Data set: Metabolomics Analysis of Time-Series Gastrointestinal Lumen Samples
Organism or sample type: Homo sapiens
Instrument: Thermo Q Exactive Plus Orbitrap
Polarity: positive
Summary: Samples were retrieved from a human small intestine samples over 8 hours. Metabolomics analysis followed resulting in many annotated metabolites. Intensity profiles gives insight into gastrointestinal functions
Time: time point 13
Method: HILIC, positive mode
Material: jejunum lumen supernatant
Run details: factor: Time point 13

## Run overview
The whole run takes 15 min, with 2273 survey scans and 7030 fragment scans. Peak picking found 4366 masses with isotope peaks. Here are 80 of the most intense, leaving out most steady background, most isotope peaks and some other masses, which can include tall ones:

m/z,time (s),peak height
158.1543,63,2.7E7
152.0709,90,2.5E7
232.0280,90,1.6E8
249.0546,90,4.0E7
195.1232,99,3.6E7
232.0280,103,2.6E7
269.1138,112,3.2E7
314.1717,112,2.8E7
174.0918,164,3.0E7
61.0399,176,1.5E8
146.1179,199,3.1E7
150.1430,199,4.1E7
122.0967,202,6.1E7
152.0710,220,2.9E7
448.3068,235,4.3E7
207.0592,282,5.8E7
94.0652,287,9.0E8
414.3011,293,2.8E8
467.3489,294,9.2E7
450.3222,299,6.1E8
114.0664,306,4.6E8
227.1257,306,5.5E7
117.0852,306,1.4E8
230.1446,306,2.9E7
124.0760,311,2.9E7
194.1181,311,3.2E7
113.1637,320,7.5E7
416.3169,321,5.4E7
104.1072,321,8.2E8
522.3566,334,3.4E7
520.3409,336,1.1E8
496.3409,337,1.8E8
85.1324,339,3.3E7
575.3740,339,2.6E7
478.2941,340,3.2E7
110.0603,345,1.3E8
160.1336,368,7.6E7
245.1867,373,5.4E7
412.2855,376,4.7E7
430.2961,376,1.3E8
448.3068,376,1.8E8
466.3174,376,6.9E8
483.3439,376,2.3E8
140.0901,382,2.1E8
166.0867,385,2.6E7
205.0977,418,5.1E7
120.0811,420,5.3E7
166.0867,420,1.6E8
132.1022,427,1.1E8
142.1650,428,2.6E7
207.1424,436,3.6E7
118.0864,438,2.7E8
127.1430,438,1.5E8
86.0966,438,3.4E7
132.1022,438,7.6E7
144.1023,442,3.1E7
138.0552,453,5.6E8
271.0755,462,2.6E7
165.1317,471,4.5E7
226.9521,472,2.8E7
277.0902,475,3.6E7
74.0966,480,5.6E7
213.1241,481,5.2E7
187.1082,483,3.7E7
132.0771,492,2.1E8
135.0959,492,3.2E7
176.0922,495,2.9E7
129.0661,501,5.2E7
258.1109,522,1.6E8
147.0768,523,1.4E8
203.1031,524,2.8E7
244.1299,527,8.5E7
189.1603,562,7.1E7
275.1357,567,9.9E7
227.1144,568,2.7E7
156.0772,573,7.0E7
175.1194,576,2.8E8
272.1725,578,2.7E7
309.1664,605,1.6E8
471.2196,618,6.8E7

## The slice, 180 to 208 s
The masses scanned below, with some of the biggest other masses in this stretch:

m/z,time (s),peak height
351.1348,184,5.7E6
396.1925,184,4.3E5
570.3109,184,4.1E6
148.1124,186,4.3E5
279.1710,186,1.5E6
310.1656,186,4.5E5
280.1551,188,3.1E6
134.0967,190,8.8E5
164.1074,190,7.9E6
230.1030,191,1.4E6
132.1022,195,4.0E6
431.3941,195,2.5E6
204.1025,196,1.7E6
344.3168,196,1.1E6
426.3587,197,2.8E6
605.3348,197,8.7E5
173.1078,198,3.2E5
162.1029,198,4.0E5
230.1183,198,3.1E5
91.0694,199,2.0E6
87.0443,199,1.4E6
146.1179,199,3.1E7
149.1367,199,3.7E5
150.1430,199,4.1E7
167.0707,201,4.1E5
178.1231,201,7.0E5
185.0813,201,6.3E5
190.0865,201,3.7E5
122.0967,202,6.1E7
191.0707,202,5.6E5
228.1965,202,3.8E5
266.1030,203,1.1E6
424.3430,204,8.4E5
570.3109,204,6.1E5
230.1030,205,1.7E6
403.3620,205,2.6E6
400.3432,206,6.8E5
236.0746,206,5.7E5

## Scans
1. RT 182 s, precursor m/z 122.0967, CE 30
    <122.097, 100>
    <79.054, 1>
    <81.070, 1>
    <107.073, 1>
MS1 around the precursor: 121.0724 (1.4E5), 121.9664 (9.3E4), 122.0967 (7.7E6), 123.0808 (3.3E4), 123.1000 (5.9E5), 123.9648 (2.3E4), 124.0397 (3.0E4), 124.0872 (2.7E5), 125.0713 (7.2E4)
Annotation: The ion is C8H12N+.
Assigned peaks: 79.054 = C6H7+ (C2H5N lost); 81.070 = C6H9+ (C2H3N lost); 107.073 = C7H9N+•; 122.097 = C8H12N+ precursor

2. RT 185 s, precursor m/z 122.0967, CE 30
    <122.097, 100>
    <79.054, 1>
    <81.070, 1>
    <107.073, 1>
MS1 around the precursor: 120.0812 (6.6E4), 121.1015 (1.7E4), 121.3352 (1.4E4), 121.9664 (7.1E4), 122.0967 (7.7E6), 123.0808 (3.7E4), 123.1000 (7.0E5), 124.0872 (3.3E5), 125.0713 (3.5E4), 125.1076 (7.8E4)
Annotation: The ion is C8H12N+.
Assigned peaks: 79.054 = C6H7+ (C2H5N lost); 81.070 = C6H9+ (C2H3N lost); 107.073 = C7H9N+•; 122.097 = C8H12N+ precursor

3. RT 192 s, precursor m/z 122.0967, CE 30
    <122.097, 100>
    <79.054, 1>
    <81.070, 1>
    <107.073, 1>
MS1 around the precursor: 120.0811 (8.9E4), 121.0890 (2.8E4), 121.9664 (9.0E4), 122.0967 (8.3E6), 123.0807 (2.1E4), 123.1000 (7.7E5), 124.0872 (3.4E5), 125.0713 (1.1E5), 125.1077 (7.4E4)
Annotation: The ion is C8H12N+.
Assigned peaks: 79.054 = C6H7+ (C2H5N lost); 81.070 = C6H9+ (C2H3N lost); 107.073 = C7H9N+•; 122.097 = C8H12N+ precursor

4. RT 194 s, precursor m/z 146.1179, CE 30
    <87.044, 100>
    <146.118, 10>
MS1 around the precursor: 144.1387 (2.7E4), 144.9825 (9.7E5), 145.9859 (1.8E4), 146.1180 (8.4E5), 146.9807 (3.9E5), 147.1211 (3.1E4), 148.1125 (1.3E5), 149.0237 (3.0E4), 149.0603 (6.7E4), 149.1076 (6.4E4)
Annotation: The ion is C7H16NO2+.
Assigned peaks: 87.044 = C4H7O2+ (C3H9N lost); 146.118 = C7H16NO2+ precursor

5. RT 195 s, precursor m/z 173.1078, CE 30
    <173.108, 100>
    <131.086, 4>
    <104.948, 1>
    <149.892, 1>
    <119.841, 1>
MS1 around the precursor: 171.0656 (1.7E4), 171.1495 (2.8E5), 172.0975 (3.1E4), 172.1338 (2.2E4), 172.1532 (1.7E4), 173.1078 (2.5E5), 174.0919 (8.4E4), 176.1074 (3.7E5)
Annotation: The ion is C11H13N2+.
Assigned peaks: 131.086 = C10H11+ (CH2N2 lost); 173.108 = C11H13N2+ precursor

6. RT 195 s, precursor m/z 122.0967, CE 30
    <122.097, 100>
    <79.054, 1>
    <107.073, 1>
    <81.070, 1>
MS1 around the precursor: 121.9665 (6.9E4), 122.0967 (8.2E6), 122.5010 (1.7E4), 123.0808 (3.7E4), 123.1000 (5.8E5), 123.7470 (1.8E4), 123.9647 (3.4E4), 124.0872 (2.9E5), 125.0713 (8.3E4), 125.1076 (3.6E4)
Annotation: The ion is C8H12N+.
Assigned peaks: 79.054 = C6H7+ (C2H5N lost); 81.070 = C6H9+ (C2H3N lost); 107.073 = C7H9N+•; 122.097 = C8H12N+ precursor

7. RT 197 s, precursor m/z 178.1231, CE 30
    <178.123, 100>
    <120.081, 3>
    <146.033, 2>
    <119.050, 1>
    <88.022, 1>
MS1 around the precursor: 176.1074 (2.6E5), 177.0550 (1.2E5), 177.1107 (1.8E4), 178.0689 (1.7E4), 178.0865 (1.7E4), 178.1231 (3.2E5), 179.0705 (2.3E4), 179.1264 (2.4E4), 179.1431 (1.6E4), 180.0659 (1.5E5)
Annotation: The ion is C11H16NO+.
Assigned peaks: 119.050 = C8H7O+ (C3H9N lost); 120.081 = C8H10N+ (C3H6O lost); 178.123 = C11H16NO+ precursor
Candidates for C11H15NO [M+H]+, with the chance of each: 4-anilinopentan-2-one, CC(=O)CC(C)Nc1ccccc1 0.12; other 0.88

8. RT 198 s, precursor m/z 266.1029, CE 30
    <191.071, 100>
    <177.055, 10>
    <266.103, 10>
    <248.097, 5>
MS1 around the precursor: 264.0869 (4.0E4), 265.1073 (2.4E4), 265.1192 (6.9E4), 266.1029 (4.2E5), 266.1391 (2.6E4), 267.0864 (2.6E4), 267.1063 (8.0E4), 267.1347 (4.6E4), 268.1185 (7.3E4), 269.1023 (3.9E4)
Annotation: Tentative composition C13H16NO5+.
Assigned peaks: 177.055 = C10H9O3+ (C3H7NO2 lost); 191.071 = C11H11O3+ (C2H5NO2 lost); 266.103 = C13H16NO5+ precursor

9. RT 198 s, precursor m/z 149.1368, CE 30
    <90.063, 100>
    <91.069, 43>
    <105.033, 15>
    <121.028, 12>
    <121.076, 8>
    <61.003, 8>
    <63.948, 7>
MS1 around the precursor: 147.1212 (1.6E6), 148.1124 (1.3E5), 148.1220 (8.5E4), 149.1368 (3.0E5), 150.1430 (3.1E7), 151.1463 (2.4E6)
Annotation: Precursor loses C3H9N to 90.063.

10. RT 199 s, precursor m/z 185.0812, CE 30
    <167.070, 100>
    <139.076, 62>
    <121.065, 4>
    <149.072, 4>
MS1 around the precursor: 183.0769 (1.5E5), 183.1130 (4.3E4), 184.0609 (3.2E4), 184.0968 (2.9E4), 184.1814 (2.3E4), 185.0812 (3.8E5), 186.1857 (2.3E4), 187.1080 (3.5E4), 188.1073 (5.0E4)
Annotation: Likely formula C9H12O4 ([M+H]+, ion C9H13O4+).
Assigned peaks: 121.065 = C8H9O+ (CH2O2 + H2O lost); 139.076 = C8H11O2+ (CH2O2 lost); 167.070 = C9H11O3+ (H2O lost)

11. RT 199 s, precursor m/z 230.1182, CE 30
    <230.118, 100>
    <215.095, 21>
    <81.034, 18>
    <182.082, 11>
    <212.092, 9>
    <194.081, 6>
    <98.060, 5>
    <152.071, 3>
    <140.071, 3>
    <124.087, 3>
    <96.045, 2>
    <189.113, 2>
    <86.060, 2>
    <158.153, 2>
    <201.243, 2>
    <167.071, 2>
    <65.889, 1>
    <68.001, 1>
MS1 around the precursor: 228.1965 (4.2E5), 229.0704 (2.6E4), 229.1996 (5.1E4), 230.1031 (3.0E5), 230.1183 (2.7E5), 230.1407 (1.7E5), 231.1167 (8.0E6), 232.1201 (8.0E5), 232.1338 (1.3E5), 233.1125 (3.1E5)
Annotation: Fragments with one fitting formula: 152.071 C8H10NO2+, 124.087 C6H10N3+, 98.060 C5H8NO+, 96.045 C5H6NO+, 86.060 C4H8NO+, 81.034 C5H5O+. The spectrum may be mixed.

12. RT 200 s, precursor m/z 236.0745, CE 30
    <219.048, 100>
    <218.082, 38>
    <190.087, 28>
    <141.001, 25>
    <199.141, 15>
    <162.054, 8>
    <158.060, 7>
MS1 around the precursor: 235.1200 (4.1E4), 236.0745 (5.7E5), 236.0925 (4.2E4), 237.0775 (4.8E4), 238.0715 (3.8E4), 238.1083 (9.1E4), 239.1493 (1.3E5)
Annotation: The ion is C12H14NO2S+.
Assigned peaks: 141.001 = C6H5O2S+ (C6H9N lost); 158.060 = C10H8NO+ (C2H6OS lost); 190.087 = C11H12NO2+ (CH2S lost); 219.048 = C12H11O2S+ (NH3 lost)

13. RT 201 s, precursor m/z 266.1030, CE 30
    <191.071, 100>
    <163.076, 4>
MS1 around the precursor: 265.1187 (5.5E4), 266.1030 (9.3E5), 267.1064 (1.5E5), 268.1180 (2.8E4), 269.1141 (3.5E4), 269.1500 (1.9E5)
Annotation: Tentative composition C13H16NO5+.
Assigned peaks: 163.076 = C10H11O2+; 191.071 = C11H11O3+ (C2H5NO2 lost)

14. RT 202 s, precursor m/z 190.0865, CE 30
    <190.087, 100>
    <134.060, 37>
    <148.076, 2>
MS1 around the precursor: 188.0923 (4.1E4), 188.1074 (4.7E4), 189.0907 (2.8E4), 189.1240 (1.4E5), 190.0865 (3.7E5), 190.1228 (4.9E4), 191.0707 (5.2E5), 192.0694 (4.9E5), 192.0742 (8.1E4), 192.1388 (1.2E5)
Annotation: Tentative composition C11H12NO2+. Possibly formed in the source.
Assigned peaks: 134.060 = C8H8NO+ (C3H4O lost); 148.076 = C9H10NO+ (C2H2O lost); 190.087 = C11H12NO2+ precursor

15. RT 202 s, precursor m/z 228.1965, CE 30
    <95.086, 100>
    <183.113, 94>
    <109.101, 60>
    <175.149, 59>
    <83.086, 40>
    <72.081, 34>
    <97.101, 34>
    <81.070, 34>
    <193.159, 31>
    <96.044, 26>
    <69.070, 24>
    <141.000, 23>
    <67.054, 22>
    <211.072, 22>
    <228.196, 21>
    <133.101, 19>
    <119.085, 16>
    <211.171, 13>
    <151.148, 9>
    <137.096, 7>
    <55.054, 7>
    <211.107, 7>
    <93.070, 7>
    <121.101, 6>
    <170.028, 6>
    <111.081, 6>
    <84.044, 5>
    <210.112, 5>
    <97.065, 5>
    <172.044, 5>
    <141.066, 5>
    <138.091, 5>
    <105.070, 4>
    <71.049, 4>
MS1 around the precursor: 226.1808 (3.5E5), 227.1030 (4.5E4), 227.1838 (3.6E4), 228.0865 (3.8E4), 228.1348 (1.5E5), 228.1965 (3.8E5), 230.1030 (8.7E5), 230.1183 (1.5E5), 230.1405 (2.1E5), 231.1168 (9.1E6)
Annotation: [M+H]+ of C13H25NO2; a weak lead is 13-aminotridec-8-enoic acid, NCCCCC=CCCCCCCC(=O)O or something close to it.
Assigned peaks: 55.054 = C4H7+; 67.054 = C5H7+; 69.070 = C5H9+; 71.049 = C4H7O+; 72.081 = C4H10N+; 81.070 = C6H9+; 83.086 = C6H11+; 84.044 = C4H6NO+; 93.070 = C7H9+; 95.086 = C7H11+; 96.044 = C5H6NO+; 97.065 = C6H9O+; 97.101 = C7H13+; 105.070 = C8H9+; 109.101 = C8H13+; 111.081 = C7H11O+; 119.085 = C9H11+; 121.101 = C9H13+; 133.101 = C10H13+; 151.148 = C11H19+ (C2H7NO2 lost); 175.149 = C13H19+ (2 H2O + NH3 lost); 193.159 = C13H21O+ (H2O + NH3 lost); 211.171 = C13H23O2+ (NH3 lost); 228.196 = C13H26NO2+ precursor

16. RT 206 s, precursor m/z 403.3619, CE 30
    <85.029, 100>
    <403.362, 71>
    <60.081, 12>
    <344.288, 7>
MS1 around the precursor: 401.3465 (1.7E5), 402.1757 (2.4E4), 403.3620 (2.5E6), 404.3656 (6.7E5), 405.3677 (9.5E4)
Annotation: Fragments with one fitting formula: 85.029 C4H5O2+, 60.081 C3H10N+.

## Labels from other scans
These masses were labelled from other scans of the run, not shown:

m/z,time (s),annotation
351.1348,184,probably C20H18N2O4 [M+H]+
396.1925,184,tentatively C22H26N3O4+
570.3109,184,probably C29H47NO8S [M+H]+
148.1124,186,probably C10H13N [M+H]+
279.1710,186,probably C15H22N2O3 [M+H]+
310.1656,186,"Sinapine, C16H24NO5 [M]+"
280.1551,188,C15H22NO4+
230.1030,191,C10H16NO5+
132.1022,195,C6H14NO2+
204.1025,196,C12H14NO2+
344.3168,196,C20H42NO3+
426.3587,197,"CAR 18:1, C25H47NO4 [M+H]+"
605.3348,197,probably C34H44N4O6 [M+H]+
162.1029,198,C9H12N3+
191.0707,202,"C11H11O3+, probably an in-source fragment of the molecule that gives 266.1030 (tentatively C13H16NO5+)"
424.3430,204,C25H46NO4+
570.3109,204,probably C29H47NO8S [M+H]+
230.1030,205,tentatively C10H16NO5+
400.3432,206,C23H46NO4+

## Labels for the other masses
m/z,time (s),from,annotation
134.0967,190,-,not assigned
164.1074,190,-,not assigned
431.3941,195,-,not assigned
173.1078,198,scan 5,C11H13N2+
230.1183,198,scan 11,not assigned
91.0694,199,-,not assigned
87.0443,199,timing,probably an in-source fragment of the molecule that gives 146.1179 (C7H16NO2+)
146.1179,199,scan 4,C7H16NO2+
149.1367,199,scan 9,not assigned
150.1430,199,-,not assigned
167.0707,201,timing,probably [M+H-H2O]+ of the molecule that gives 185.0813 (C9H12O4)
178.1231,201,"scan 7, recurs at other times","C11H16NO+ (perhaps background, or a peak's tail)"
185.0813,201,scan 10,probably C9H12O4 [M+H]+
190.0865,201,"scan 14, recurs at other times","tentatively C11H12NO2+ (perhaps background, or a peak's tail)"
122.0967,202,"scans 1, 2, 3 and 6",C8H12N+
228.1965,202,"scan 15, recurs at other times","tentatively 13-aminotridec-8-enoic acid or an isomer, C13H25NO2 [M+H]+ (perhaps background, or a peak's tail)"
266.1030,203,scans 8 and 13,tentatively C13H16NO5+
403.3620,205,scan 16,not assigned
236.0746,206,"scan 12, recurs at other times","C12H14NO2S+ (perhaps background, or a peak's tail)"

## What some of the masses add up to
- At 201 s, 2 masses probably come from one molecule, C9H12O4: 185.0813 [M+H]+ and 167.0707 [M+H-H2O]+.